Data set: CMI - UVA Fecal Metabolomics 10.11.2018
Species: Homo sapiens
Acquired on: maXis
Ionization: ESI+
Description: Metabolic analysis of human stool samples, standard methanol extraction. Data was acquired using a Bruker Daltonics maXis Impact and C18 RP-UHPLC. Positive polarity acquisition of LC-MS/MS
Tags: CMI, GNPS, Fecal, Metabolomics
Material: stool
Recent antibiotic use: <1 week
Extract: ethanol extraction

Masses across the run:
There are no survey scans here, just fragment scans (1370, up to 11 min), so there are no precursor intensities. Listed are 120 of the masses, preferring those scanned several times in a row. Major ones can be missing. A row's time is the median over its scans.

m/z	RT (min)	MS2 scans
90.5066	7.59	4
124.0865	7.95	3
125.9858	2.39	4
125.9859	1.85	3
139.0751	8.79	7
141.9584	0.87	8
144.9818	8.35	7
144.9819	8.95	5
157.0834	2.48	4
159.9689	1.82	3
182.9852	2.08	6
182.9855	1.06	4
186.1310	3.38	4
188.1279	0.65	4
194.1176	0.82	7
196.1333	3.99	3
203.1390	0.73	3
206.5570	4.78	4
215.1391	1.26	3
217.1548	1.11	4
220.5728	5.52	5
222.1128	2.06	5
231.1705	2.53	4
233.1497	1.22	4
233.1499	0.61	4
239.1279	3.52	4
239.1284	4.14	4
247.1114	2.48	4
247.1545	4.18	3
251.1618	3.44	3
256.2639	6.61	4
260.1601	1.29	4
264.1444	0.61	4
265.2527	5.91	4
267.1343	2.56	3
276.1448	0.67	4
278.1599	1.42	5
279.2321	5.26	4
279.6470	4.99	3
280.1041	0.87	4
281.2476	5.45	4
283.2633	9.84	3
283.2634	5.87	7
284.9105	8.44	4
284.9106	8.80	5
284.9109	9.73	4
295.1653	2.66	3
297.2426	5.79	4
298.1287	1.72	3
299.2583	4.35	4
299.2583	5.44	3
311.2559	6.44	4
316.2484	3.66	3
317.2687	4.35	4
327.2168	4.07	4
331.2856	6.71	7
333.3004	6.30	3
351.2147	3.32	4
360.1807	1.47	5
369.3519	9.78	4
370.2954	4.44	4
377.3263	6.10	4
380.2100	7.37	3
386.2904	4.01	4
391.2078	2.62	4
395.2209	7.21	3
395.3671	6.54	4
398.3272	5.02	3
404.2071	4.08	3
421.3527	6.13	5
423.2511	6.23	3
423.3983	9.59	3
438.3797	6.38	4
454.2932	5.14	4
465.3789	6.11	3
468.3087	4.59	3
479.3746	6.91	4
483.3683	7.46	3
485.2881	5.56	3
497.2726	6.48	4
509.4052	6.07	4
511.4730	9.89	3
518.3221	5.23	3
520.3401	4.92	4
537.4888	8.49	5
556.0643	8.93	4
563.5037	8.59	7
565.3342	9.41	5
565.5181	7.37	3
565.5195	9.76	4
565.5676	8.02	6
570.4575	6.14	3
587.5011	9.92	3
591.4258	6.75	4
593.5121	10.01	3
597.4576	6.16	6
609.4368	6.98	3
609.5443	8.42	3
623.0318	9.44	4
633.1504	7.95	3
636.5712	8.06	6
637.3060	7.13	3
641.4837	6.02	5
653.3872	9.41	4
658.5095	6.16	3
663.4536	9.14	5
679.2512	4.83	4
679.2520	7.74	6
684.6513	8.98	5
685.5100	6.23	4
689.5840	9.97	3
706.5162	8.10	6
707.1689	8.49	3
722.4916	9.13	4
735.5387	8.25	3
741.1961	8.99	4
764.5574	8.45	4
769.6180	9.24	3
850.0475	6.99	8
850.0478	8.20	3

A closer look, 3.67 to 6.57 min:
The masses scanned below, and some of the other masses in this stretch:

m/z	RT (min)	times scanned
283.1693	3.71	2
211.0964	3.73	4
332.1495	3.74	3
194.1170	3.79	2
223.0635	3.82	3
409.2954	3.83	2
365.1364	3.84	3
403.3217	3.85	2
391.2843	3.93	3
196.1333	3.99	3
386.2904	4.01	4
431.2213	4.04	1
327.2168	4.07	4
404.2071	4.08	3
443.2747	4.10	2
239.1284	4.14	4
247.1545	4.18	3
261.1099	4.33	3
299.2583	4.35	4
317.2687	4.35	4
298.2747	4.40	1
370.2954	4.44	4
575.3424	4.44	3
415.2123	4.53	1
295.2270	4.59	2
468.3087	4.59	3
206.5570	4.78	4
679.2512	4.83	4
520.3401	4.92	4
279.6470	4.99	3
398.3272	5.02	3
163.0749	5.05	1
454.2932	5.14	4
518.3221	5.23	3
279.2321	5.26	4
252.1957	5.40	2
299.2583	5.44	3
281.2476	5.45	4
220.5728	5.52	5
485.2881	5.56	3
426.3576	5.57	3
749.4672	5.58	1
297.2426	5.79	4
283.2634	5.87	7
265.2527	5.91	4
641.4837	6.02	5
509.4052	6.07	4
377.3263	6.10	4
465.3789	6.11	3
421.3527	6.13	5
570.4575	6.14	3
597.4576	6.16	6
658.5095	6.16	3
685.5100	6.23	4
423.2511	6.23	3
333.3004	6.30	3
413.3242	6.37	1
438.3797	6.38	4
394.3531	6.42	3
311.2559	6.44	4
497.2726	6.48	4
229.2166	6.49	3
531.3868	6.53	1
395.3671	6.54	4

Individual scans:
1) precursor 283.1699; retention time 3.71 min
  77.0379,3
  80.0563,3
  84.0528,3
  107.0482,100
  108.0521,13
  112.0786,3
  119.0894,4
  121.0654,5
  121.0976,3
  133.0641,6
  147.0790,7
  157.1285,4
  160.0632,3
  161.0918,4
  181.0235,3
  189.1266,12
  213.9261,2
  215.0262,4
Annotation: Best ion formula, uncertain: C19H23O2+. A better scan would help confirm this.
Peak assignments: 107.0482: C7H7O+; 121.0654: C8H9O+; 133.0641: C9H9O+; 147.0790: C10H11O+; 189.1266: C13H17O+ loss of C6H6O

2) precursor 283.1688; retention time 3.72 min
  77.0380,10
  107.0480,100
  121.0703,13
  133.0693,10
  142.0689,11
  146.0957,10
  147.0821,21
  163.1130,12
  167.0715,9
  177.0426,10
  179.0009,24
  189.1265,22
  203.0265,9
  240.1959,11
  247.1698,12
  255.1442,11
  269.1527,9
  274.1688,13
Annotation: Best ion formula, uncertain: C19H23O2+.

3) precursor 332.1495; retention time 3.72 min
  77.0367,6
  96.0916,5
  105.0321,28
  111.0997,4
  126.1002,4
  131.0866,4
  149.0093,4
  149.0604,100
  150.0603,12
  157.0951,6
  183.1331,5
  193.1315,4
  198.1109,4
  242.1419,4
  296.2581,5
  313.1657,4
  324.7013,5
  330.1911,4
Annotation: Best ion formula, uncertain: C18H22NO5+.

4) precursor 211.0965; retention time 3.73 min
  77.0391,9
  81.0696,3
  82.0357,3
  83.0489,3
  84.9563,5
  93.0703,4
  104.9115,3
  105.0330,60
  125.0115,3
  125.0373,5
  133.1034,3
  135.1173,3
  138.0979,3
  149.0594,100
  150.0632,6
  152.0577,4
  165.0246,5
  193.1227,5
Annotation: Ion C11H15O4+, likely [M+H]+ of C11H14O4; structure open. A better scan would help confirm this.
Structure candidates for C11H14O4 [M+H]+, most likely first: 2-(2-Hydroxyethoxy)ethyl benzoate, O=C(OCCOCCO)c1ccccc1, p=31%; 2-(methoxymethoxy)ethyl benzoate, COCOCCOC(=O)c1ccccc1, p=18%; not listed, p=51%
Peak assignments: 77.0391: C6H5+; 93.0703: C7H9+; 105.0330: C7H5O+; 149.0594: C9H9O2+ loss of C2H6O2

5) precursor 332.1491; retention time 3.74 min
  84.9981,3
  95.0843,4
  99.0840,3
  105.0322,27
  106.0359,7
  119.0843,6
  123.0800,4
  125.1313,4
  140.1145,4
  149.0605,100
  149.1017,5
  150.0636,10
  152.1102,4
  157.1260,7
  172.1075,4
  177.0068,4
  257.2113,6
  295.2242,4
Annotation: The ion is C18H22NO5+.

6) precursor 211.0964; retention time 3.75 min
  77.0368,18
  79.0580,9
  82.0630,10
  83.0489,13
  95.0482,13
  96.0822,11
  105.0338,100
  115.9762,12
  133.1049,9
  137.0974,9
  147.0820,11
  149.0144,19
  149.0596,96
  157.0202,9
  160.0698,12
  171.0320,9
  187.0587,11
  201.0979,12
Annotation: Ion C11H15O4+, likely [M+H]+ of C11H14O4; structure open. Class: Benzene and substituted derivatives.
Structure candidates for C11H14O4 [M+H]+, most likely first: 2-(2-Hydroxyethoxy)ethyl benzoate, O=C(OCCOCCO)c1ccccc1, p=33%; 2-(methoxymethoxy)ethyl benzoate, COCOCCOC(=O)c1ccccc1, p=3%; not listed, p=64%
Peak assignments: 83.0489: C5H7O+; 95.0482: C6H7O+; 105.0338: C7H5O+; 149.0596: C9H9O2+ loss of C2H6O2

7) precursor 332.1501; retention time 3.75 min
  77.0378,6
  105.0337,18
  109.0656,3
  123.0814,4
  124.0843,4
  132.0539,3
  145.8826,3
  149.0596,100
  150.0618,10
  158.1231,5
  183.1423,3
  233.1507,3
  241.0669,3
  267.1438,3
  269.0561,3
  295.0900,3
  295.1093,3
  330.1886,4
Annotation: The ion is C18H22NO5+. A better scan would help confirm this.
Peak assignments: 77.0378: C6H5+; 105.0337: C7H5O+; 149.0596: C9H9O2+

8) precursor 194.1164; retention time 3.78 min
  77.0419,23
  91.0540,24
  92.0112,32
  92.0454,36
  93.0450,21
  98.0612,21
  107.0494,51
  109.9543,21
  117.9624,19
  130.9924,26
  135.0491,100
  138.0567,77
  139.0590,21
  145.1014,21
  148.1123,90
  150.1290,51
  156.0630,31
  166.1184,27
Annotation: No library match. No confident formula. Low-mass fragments fit 148.1123 C10H14N+, 145.1014 C11H13+, 107.0494 C7H7O+, 91.0540 C7H7+. Often a marker: 91.0540 (benzyl or tropylium); isomers are possible.

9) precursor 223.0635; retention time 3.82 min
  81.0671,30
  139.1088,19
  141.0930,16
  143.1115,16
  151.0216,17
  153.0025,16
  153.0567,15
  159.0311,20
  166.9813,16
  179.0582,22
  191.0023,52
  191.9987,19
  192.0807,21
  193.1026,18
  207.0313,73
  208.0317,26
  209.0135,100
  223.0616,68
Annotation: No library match. No confident formula.

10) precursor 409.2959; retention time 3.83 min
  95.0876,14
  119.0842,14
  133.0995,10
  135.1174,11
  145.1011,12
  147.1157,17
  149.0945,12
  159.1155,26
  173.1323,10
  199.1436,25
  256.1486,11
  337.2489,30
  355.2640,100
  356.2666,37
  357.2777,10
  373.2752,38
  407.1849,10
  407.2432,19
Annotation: The ion is C24H41O5+.

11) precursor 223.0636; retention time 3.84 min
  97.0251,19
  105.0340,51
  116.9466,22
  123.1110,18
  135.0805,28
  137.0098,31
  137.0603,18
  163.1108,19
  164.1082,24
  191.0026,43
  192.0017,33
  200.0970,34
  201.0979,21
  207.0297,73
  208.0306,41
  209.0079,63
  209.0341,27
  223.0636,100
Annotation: Best ion formula, uncertain: C9H19S3+. A better scan would help confirm this. Much of the strong signal is not assigned to this ion.

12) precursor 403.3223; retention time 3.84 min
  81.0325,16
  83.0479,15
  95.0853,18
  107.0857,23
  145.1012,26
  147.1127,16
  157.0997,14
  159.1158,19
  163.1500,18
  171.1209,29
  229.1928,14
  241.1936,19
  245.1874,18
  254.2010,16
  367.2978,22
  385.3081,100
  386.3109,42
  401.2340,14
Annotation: The ion is C26H43O3+. A better scan would help confirm this.
Peak assignments: 81.0325: C5H5O+; 83.0479: C5H7O+; 95.0853: C7H11+; 107.0857: C8H11+; 145.1012: C11H13+; 157.0997: C12H13+; 159.1158: C12H15+; 241.1936: C18H25+; 367.2978: C26H39O+ loss of 2 H2O; 385.3081: C26H41O2+ loss of H2O

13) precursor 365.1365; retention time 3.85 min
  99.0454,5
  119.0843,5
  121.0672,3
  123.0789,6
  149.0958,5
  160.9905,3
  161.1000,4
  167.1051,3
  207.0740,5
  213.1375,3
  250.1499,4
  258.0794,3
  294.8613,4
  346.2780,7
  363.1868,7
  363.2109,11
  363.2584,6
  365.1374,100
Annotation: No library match. No confident formula. Low-mass fragments fit 149.0958 C10H13O+.

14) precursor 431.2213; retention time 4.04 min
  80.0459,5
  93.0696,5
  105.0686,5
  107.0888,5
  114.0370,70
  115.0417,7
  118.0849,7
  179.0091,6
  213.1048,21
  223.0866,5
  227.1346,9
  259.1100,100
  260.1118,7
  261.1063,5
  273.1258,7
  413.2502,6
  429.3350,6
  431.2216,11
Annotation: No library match. No confident formula.

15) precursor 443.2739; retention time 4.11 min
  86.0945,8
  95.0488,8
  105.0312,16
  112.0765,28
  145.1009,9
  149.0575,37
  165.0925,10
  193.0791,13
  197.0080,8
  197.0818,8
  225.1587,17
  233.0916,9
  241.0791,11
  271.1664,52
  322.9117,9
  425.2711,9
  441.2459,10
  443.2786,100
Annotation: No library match. No confident formula. Low-mass fragments fit 145.1009 C11H13+, 95.0488 C6H7O+.

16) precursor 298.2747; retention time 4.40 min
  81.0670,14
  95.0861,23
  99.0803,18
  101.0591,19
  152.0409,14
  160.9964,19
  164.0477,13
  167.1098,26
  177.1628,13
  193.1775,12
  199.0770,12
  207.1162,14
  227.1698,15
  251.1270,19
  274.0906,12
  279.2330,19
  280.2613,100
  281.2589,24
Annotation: The ion is C18H36NO2+. Much of the strong signal is not assigned to this ion.

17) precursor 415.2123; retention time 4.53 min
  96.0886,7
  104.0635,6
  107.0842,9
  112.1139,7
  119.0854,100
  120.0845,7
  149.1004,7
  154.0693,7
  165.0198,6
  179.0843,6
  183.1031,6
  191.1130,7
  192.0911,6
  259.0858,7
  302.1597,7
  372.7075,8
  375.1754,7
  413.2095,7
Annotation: Best ion formula, uncertain: C24H31O6+.
Peak assignments: 119.0854: C9H11+; 179.0843: C14H11+

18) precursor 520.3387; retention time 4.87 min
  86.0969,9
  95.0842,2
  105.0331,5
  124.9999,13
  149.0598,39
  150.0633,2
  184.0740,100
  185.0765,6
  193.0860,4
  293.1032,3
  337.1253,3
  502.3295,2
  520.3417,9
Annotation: The ion is C26H51NO7P+. A better scan would help confirm this.

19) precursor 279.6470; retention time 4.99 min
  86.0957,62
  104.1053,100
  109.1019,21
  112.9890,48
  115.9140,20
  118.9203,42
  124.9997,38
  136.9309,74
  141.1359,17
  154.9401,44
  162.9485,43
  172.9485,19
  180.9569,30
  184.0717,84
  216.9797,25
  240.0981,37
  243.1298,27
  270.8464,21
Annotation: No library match. No confident formula.

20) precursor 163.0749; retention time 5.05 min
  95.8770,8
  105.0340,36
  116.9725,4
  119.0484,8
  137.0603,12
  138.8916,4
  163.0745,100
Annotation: Ion C10H11O2+, likely [M+H]+ of C10H10O2; structure open. A better scan would help confirm this.
Structure candidates for C10H10O2 [M+H]+, most likely first: Allyl benzoate, C=CCOC(=O)c1ccccc1, p=26%; Spiro[bicyclo[4.2.0]octa-1,3,5-triene-7,2'-[1,3]dioxolane], c1ccc2c(c1)CC21OCCO1, p=3%; not listed, p=71%
Peak assignments: 105.0340: C7H5O+ loss of C3H6O; 119.0484: C8H7O+ loss of C2H4O; 163.0745: C10H11O2+ (precursor)

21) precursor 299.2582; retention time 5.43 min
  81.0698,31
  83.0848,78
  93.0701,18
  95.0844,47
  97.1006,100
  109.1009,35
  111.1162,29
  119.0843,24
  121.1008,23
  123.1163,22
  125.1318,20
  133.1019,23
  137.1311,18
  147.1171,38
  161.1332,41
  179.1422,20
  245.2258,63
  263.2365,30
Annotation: The ion is C18H35O3+.
Peak assignments: 81.0698: C6H9+; 83.0848: C6H11+; 93.0701: C7H9+; 95.0844: C7H11+; 97.1006: C7H13+; 109.1009: C8H13+; 111.1162: C8H15+; 119.0843: C9H11+; 121.1008: C9H13+; 123.1163: C9H15+; 125.1318: C9H17+; 147.1171: C11H15+; 245.2258: C18H29+ loss of 3 H2O; 263.2365: C18H31O+ loss of 2 H2O

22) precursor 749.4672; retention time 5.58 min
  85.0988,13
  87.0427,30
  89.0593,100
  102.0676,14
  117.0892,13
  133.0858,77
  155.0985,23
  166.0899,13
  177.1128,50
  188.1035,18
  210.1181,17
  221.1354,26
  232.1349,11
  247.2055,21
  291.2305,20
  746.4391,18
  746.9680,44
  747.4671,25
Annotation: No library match. No confident formula. Low-mass fragments fit 133.0858 C6H13O3+, 89.0593 C4H9O2+. Often a marker: 133.0858 (polyethylene glycol unit), 89.0593 (polyethylene glycol unit); isomers are possible.

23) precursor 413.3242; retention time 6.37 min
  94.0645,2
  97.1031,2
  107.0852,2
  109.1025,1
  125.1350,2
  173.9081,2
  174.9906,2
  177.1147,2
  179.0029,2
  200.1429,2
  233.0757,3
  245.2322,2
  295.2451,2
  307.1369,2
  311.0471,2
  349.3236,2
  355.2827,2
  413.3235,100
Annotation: Best ion formula, uncertain: C22H46NaO5+. This ion alone may not settle the call.

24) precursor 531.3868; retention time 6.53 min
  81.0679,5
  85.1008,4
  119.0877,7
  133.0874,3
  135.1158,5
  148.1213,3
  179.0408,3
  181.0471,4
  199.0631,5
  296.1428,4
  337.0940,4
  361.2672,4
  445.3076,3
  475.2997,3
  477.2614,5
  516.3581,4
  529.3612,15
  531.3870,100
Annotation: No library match. No confident formula. Low-mass fragments fit 135.1158 C10H15+, 85.1008 C6H13+.

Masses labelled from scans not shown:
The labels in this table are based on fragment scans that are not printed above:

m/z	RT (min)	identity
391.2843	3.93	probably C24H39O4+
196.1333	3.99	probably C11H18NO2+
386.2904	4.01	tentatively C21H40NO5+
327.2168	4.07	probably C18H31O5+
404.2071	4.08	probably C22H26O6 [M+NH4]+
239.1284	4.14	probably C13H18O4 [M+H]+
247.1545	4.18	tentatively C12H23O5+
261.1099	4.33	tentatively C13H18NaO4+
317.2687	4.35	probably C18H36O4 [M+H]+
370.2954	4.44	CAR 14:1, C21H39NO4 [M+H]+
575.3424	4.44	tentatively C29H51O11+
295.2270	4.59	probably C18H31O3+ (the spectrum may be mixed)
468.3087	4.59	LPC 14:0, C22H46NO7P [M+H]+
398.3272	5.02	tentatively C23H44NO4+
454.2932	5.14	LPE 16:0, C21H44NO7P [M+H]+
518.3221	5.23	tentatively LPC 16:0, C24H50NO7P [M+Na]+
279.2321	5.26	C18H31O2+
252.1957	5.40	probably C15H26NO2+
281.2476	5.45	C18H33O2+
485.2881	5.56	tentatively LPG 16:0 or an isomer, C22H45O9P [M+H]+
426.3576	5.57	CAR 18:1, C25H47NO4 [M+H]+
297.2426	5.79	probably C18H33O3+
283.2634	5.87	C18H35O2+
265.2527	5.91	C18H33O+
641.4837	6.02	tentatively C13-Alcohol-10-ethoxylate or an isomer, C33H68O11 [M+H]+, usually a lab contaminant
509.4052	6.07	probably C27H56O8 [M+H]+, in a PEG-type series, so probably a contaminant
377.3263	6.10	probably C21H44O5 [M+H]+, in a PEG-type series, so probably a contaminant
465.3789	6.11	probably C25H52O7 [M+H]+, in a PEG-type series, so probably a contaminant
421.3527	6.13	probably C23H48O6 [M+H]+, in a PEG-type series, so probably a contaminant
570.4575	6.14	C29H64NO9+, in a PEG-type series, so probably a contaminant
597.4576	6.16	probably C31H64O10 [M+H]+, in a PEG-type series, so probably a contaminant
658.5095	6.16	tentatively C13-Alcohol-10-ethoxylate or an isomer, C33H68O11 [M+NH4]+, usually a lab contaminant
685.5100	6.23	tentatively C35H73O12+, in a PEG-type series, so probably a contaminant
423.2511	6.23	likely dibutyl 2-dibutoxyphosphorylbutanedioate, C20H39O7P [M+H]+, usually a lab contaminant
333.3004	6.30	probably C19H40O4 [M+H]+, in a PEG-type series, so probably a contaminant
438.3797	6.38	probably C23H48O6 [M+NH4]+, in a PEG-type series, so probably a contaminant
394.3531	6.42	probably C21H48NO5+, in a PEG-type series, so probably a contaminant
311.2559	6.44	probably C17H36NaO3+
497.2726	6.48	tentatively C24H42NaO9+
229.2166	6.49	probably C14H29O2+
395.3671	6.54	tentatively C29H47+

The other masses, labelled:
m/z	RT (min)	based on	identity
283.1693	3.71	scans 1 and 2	tentatively C19H23O2+
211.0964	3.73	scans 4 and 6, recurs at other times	probably C11H14O4 [M+H]+ (perhaps background, or a peak's tail)
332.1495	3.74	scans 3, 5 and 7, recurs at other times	tentatively C18H22NO5+ (perhaps background, or a peak's tail)
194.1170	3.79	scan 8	unlabelled
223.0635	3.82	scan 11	tentatively C9H19S3+ (the spectrum may be mixed)
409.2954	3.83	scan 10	probably C24H41O5+
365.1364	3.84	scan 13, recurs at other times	unlabelled (perhaps background, or a peak's tail)
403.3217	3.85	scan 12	probably C26H43O3+
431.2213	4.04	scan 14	unlabelled
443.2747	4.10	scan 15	unlabelled
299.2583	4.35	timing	probably [M+H-H2O]+ of the molecule that gives 317.2687 (C18H36O4)
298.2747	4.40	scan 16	probably C18H36NO2+ (the spectrum may be mixed)
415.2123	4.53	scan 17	tentatively C24H31O6+
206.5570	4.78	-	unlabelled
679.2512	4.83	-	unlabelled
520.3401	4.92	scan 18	probably C26H51NO7P+
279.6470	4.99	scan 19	unlabelled
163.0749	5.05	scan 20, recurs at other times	probably C10H10O2 [M+H]+ (perhaps background, or a peak's tail)
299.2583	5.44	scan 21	C18H35O3+
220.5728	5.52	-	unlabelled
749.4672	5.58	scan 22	unlabelled
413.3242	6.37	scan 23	tentatively C22H46NaO5+
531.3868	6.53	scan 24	unlabelled

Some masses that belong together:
- At 4.35 min, 2 masses probably come from one molecule, C18H36O4: 317.2687 [M+H]+ and 299.2583 [M+H-H2O]+.